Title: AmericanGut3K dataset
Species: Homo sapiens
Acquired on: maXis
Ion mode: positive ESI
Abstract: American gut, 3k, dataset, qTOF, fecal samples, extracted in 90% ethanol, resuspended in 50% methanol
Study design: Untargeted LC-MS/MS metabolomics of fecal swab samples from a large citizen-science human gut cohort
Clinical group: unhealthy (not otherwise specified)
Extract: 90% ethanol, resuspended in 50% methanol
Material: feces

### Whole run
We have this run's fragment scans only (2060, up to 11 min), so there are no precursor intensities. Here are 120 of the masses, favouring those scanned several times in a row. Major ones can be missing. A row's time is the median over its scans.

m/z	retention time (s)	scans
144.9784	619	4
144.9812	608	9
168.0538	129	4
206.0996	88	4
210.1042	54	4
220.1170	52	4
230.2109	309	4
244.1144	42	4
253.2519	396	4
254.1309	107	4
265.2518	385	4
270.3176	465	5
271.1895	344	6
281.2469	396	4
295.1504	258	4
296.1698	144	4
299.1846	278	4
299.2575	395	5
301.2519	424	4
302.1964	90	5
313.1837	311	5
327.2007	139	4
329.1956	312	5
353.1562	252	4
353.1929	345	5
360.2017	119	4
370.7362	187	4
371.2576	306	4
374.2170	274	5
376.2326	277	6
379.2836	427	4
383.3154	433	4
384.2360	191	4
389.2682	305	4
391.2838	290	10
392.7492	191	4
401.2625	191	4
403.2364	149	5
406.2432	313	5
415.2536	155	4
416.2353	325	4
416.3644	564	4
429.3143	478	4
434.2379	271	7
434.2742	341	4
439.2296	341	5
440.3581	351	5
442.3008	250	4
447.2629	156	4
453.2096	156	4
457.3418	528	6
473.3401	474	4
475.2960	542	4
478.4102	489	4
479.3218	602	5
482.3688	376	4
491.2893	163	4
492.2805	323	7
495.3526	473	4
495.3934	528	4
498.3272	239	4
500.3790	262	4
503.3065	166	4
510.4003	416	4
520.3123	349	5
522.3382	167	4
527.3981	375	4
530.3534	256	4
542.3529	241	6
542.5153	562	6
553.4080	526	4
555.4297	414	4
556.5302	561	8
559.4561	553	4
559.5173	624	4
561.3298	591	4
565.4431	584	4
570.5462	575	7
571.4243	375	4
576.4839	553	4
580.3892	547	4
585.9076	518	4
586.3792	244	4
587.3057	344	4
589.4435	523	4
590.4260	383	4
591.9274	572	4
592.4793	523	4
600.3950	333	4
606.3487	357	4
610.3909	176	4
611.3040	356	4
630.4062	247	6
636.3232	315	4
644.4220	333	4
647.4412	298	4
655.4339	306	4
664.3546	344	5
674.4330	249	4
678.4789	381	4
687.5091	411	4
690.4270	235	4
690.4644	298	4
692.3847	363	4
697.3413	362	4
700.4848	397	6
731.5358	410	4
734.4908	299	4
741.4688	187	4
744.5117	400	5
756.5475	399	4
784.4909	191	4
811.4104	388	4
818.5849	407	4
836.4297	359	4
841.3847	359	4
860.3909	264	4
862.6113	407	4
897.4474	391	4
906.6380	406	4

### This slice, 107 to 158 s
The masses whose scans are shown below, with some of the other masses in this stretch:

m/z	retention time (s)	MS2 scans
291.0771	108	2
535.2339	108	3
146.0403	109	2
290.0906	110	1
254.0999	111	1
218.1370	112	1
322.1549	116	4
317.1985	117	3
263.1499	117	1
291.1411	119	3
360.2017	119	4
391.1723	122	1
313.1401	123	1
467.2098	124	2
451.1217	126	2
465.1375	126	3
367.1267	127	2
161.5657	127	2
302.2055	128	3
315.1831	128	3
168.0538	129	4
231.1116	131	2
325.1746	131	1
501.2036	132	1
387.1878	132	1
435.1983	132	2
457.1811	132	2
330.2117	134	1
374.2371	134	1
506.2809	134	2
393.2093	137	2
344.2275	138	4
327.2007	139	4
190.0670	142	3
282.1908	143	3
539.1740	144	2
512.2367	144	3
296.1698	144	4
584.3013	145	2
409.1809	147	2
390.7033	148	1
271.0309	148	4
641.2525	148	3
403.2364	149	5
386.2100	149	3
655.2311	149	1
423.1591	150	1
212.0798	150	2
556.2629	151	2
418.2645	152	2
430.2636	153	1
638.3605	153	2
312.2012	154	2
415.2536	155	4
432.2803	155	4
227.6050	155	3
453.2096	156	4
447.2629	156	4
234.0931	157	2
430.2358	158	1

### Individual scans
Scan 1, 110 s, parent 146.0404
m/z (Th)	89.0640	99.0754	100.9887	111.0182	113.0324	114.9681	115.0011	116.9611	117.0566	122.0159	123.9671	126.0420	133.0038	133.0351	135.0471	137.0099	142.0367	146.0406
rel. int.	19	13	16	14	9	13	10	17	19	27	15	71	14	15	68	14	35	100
No formula scored well. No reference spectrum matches.

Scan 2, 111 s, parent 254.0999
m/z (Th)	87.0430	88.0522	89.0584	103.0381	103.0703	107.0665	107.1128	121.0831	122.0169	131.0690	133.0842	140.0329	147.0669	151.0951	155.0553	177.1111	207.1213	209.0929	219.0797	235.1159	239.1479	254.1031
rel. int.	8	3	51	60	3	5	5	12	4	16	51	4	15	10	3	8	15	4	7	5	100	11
Tentative composition C10H17NNaO5+. This ion alone may not settle the call. (p = 0.80).
Assigned peaks:
  87.0430 C4H7O2+
  89.0584 C4H9O2+
  103.0381 C4H7O3+
  131.0690 C6H11O3+
  140.0329 C6H6NO3+
  147.0669 C9H9NO+•
  151.0951 C6H15O4+

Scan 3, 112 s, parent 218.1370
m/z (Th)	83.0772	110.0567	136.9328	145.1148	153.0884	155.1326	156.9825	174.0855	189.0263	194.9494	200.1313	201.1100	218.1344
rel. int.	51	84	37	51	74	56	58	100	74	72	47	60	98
Tentative composition C10H20NO4+. This scan alone may not settle the call.

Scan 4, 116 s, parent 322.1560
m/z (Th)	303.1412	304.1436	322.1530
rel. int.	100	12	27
Tentative composition C19H20N3O2+. This scan alone may not settle the call.

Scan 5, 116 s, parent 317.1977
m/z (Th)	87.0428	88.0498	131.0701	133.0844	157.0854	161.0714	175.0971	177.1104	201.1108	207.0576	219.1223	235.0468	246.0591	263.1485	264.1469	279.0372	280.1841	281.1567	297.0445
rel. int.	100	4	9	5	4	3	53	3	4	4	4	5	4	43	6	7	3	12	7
Low-mass fragments fit 131.0701 C6H11O3+, 87.0428 C4H7O2+. No formula scored well. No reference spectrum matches.

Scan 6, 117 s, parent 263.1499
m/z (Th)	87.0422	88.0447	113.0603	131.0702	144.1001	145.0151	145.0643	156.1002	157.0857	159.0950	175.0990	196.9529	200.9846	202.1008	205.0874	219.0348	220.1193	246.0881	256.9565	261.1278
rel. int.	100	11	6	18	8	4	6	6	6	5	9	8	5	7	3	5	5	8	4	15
Low-mass fragments fit 157.0857 C8H13O3+, 131.0702 C6H11O3+. No formula scored well. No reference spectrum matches.

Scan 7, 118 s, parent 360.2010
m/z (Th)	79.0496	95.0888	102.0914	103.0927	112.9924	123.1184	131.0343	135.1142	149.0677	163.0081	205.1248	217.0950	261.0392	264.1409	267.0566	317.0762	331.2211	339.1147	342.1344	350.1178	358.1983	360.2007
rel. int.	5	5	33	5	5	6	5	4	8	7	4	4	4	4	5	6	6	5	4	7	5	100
Tentative composition C17H30NO7+. This spectrum alone may not be enough to confirm it.

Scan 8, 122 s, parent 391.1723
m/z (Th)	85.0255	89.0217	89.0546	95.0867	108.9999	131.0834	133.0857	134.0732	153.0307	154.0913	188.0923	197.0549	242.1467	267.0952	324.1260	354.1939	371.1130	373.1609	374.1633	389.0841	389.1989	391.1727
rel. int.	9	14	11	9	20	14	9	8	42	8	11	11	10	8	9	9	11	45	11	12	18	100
Neutral losses: H2O to 373.1609, C8H13NO5 to 188.0923. No formula scored well. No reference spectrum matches.

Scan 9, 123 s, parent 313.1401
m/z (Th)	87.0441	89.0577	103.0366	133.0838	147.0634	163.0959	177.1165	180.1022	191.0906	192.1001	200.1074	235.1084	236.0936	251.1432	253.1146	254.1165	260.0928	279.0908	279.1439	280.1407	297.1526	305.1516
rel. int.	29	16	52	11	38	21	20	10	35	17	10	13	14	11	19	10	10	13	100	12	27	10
Tentative composition C14H21N2O6+. This scan alone may not settle the call. Some main peaks are unassigned, so the spectrum may be mixed.

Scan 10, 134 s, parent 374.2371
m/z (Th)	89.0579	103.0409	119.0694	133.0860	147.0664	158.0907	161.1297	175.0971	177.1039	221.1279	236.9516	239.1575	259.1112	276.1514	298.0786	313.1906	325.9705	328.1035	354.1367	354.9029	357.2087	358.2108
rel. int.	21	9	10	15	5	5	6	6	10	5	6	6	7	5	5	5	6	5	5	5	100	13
Neutral losses: NH3 to 357.2087. Low-mass fragments fit 119.0694 C5H11O3+. No formula scored well. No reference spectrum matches.

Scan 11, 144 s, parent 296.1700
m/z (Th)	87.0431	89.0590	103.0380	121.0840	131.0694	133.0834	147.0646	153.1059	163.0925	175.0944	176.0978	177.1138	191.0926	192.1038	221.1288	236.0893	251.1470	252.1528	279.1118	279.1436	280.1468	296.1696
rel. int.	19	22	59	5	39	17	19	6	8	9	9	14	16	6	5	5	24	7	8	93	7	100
[M+NH4]+ of C12H22O7; best candidate, uncertain: 1,4,7,10,13,16-hexaoxacyclooctadecan-2-one, O=C1COCCOCCOCCOCCOCCO1. (p = 0.51).
Possible structures for C12H22O7 [M+NH4]+ (probability):
  1,4,7,10,13,16-hexaoxacyclooctadecan-2-one, O=C1COCCOCCOCCOCCOCCO1, p=51%
  2-(1,4,7,10,13-pentaoxacyclopentadec-2-yl)acetic acid, O=C(O)CC1COCCOCCOCCOCCO1, p=6%
  something else, p=43%
Assigned peaks:
  87.0431 C4H7O2+
  89.0590 C4H9O2+
  103.0380 C4H7O3+
  131.0694 C6H11O3+
  147.0646 C6H11O4+
  175.0944 C8H15O4+
  191.0926 C11H13NO2+•
  251.1470 C11H23O6+ loss of CH3NO
  279.1436 C12H23O7+ loss of NH3
  296.1696 C12H26NO7+ (precursor)

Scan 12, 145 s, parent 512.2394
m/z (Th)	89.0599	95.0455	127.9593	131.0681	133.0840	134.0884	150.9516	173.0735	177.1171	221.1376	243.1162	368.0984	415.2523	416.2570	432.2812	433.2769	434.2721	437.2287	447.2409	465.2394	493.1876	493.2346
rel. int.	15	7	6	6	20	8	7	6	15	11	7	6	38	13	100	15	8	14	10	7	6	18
Tentative composition C18H42NO13S+. This scan alone may not settle the call.

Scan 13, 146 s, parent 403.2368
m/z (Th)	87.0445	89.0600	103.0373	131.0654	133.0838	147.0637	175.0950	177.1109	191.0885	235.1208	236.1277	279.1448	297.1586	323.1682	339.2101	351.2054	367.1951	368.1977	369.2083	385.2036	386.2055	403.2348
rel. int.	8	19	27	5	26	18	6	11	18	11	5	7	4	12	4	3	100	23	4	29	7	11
Reads as metal adduct ion. (p = 0.55)

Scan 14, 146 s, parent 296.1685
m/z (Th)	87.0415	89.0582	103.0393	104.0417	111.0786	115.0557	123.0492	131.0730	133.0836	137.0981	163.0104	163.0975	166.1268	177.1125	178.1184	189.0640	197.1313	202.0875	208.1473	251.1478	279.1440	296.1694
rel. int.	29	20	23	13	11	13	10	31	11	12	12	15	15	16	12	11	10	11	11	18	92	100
Tentative composition C15H23N2O4+. What was isolated is the M+1 isotope of that ion.

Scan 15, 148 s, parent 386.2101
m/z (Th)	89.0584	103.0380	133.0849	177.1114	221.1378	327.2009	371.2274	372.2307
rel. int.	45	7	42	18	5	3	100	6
Likely magnesium adduct ion: MgC13H34N2O9+. This scan alone may not settle the call. (p = 0.73)

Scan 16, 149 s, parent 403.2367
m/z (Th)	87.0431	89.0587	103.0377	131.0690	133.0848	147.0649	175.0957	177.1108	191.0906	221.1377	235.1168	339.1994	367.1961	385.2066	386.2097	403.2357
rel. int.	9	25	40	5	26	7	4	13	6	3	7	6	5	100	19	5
Likely magnesium adduct ion: MgC14H36N4O6Na+. (p = 0.73)

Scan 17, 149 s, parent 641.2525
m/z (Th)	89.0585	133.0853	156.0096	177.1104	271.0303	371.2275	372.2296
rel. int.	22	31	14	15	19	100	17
Low-mass fragments fit 89.0585 C4H9O2+. No formula scored well. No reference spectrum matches.

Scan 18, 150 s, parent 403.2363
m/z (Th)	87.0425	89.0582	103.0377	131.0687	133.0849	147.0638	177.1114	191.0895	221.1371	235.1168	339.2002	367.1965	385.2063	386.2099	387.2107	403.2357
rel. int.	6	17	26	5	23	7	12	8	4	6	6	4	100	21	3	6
Likely magnesium adduct ion: MgC14H36N4O6Na+. (p = 0.73)

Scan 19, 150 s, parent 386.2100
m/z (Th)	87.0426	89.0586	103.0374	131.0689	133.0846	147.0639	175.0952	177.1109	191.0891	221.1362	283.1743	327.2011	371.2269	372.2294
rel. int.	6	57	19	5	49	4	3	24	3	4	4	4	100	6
Likely magnesium adduct ion: MgC13H34N2O9+. (p = 0.74)

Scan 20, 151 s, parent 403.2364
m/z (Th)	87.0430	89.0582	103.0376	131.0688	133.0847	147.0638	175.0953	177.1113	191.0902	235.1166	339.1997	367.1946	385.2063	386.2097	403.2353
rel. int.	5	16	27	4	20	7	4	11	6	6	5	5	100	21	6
Likely magnesium adduct ion: MgC14H36N4O6Na+. (p = 0.73)

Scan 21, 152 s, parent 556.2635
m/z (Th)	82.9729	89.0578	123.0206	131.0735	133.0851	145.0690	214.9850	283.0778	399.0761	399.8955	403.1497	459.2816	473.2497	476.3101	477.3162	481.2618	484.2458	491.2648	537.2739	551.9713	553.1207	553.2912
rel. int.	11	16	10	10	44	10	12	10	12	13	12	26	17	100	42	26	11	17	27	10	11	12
Tentative composition C20H46NO14S+. This spectrum alone may not be enough to confirm it.

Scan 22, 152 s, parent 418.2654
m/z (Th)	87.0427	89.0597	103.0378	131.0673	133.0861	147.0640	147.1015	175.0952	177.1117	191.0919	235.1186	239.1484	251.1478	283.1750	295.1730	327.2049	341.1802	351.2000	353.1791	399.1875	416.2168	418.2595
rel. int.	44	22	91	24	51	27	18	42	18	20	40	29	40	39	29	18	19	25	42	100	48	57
Low-mass fragments fit 147.1015 C7H15O3+, 103.0378 C4H7O3+, 89.0597 C4H9O2+, 87.0427 C4H7O2+. No formula scored well. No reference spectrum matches.

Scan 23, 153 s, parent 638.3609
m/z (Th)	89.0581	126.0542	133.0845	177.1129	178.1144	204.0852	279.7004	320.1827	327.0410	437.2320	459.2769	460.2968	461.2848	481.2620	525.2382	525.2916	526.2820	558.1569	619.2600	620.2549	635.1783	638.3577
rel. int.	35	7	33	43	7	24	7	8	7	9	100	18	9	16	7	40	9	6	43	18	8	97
Tentative composition C26H56NO16+. (p = 0.89). Class: Organooxygen compounds. This scan alone may not settle the call.
Assigned peaks:
  204.0852 C8H14NO5+
  320.1827 C18H26NO4+
  459.2769 C20H43O11+
  525.2382 C19H41O16+
  526.2820 C23H44NO12+
  638.3577 C26H56NO16+ (precursor)

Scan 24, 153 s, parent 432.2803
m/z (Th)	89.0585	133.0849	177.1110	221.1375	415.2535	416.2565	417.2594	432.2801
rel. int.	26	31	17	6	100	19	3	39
Likely Nonaethylene glycol, OCCOCCOCCOCCOCCOCCOCCOCCOCCO (C18H38O10, [M+NH4]+). (p = 0.87). Class: Organooxygen compounds.
Possible structures for C18H38O10 [M+NH4]+ (probability):
  Nonaethylene glycol, OCCOCCOCCOCCOCCOCCOCCOCCOCCO, p=87%
  something else, p=13%
Assigned peaks:
  89.0585 C4H9O2+ (*CCOCCO)
  221.1375 C10H21O5+ (*CCOCCOCCOCCOCCO)
  415.2535 C18H39O10+ loss of NH3
  432.2801 C18H42NO10+ (precursor)

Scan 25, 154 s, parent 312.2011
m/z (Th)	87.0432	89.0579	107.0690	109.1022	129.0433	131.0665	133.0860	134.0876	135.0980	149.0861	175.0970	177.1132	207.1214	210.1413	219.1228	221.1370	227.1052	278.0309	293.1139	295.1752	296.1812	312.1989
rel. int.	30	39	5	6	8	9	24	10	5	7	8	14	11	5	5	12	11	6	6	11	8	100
Ion C13H30NO7+, likely [M+H]+ of C13H29NO7; structure open.

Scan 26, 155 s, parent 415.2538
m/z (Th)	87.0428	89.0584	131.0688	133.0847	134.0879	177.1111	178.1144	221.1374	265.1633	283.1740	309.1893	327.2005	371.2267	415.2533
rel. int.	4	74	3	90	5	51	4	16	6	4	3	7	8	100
Appears at about the same time as scan 24, and together they fit one molecule, C18H38O10, as [M+NH4]+ there and [M+H]+ here. [M+H]+, C18H38O10, OCCOCCOCCOCCOCCOCCOCCOCCOCCO, Nonaethylene glycol [level 2]. Belongs to Organooxygen compounds.
Assigned peaks:
  87.0428 C4H7O2+
  89.0584 C4H9O2+ (*CCOCCO)
  131.0688 C6H11O3+
  221.1374 C10H21O5+ (*CCOCCOCCOCCOCCO)
  265.1633 C12H25O6+ (*CCOCCOCCOCCOCCOCCO)
  283.1740 C12H27O7+ (*OCCOCCOCCOCCOCCOCCO)
  309.1893 C14H29O7+ (*CCOCCOCCOCCOCCOCCOCCO)
  327.2005 C14H31O8+ (*OCCOCCOCCOCCOCCOCCOCCO)
  371.2267 C16H35O9+ loss of C2H4O
  415.2533 C18H39O10+ (precursor)

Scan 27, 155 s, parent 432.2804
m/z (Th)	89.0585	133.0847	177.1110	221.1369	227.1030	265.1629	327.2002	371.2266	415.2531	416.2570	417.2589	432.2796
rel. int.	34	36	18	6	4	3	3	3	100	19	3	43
Likely Nonaethylene glycol, OCCOCCOCCOCCOCCOCCOCCOCCOCCO (C18H38O10, [M+NH4]+). (p = 0.87). Class: Organooxygen compounds.
Possible structures for C18H38O10 [M+NH4]+ (probability):
  Nonaethylene glycol, OCCOCCOCCOCCOCCOCCOCCOCCOCCO, p=87%
  something else, p=13%
Assigned peaks:
  89.0585 C4H9O2+ (*CCOCCO)
  221.1369 C10H21O5+ (*CCOCCOCCOCCOCCO)
  415.2531 C18H39O10+ loss of NH3
  432.2796 C18H42NO10+ (precursor)

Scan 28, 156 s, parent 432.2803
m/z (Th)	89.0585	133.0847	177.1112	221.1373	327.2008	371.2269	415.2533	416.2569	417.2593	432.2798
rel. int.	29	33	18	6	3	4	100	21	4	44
Likely Nonaethylene glycol, OCCOCCOCCOCCOCCOCCOCCOCCOCCO (C18H38O10, [M+NH4]+). (p = 0.87). Class: Organooxygen compounds.
Possible structures for C18H38O10 [M+NH4]+ (probability):
  Nonaethylene glycol, OCCOCCOCCOCCOCCOCCOCCOCCOCCO, p=87%
  something else, p=13%
Assigned peaks:
  89.0585 C4H9O2+ (*CCOCCO)
  221.1373 C10H21O5+ (*CCOCCOCCOCCOCCO)
  415.2533 C18H39O10+ loss of NH3
  432.2798 C18H42NO10+ (precursor)

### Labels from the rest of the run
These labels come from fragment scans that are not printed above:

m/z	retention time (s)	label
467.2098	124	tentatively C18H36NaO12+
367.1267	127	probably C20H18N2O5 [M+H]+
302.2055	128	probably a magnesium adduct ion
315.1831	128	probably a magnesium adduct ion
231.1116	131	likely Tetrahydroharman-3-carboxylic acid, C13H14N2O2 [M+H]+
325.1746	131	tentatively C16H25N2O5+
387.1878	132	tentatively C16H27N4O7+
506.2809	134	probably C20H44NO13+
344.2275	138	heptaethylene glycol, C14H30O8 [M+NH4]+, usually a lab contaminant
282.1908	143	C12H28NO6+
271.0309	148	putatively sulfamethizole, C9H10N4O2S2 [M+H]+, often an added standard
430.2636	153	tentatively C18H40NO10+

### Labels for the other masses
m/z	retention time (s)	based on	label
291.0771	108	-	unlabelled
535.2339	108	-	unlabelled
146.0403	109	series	likely a PEG-type polymer or detergent, one of a series with steps of C2H4O
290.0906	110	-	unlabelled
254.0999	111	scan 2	tentatively C10H17NNaO5+
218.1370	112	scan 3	tentatively C10H20NO4+
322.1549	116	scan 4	tentatively C19H20N3O2+
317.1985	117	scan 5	unlabelled
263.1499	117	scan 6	unlabelled
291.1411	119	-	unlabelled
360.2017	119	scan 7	tentatively C17H30NO7+
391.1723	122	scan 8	unlabelled
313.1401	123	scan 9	tentatively C14H21N2O6+ (the spectrum may be mixed)
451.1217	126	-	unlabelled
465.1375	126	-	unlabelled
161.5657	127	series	likely a PEG-type polymer or detergent, one of a series with steps of C2H4O
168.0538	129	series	likely a PEG-type polymer or detergent, one of a series with steps of C2H4O
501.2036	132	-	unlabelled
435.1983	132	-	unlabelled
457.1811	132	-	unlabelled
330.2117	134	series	likely a PEG-type polymer or detergent, one of a series with steps of C2H4O
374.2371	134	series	likely a PEG-type polymer or detergent, one of a series with steps of C2H4O
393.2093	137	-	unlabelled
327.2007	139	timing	probably [M+H]+ of the molecule that gives 344.2275 (heptaethylene glycol), usually a lab contaminant
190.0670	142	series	likely a PEG-type polymer or detergent, one of a series with steps of C2H4O
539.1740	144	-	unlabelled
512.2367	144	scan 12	tentatively C18H42NO13S+
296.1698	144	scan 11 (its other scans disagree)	tentatively 1,4,7,10,13,16-hexaoxacyclooctadecan-2-one, C12H22O7 [M+NH4]+, usually a lab contaminant
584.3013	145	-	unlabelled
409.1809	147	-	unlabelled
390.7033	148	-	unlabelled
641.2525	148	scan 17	unlabelled
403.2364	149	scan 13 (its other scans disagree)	probably a metal adduct ion
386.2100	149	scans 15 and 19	probably a magnesium adduct ion
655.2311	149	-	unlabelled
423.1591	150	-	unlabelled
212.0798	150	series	likely a PEG-type polymer or detergent, one of a series with steps of C2H4O
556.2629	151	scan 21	tentatively C20H46NO14S+
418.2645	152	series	likely a PEG-type polymer or detergent, one of a series with steps of C2H4O
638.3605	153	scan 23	tentatively C26H56NO16+
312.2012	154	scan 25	probably C13H29NO7 [M+H]+
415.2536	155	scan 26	putatively Nonaethylene glycol, C18H38O10 [M+H]+, usually a lab contaminant
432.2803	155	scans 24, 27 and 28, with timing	probably [M+NH4]+ of the molecule that gives 415.2536 (putatively Nonaethylene glycol), usually a lab contaminant
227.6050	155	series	likely a PEG-type polymer or detergent, one of a series with steps of C2H4O
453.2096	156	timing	probably [M+K]+ of the molecule that gives 415.2536 (putatively Nonaethylene glycol), usually a lab contaminant
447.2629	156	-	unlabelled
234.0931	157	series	likely a PEG-type polymer or detergent, one of a series with steps of C2H4O
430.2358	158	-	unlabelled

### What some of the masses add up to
- At 138 s, 2 masses probably come from one molecule, heptaethylene glycol (C14H30O8), usually a lab contaminant: 344.2275 [M+NH4]+ and 327.2007 [M+H]+.
- At 155 s, 3 masses probably come from one molecule, putatively Nonaethylene glycol (C18H38O10), usually a lab contaminant: 415.2536 [M+H]+, 432.2803 [M+NH4]+ and 453.2096 [M+K]+.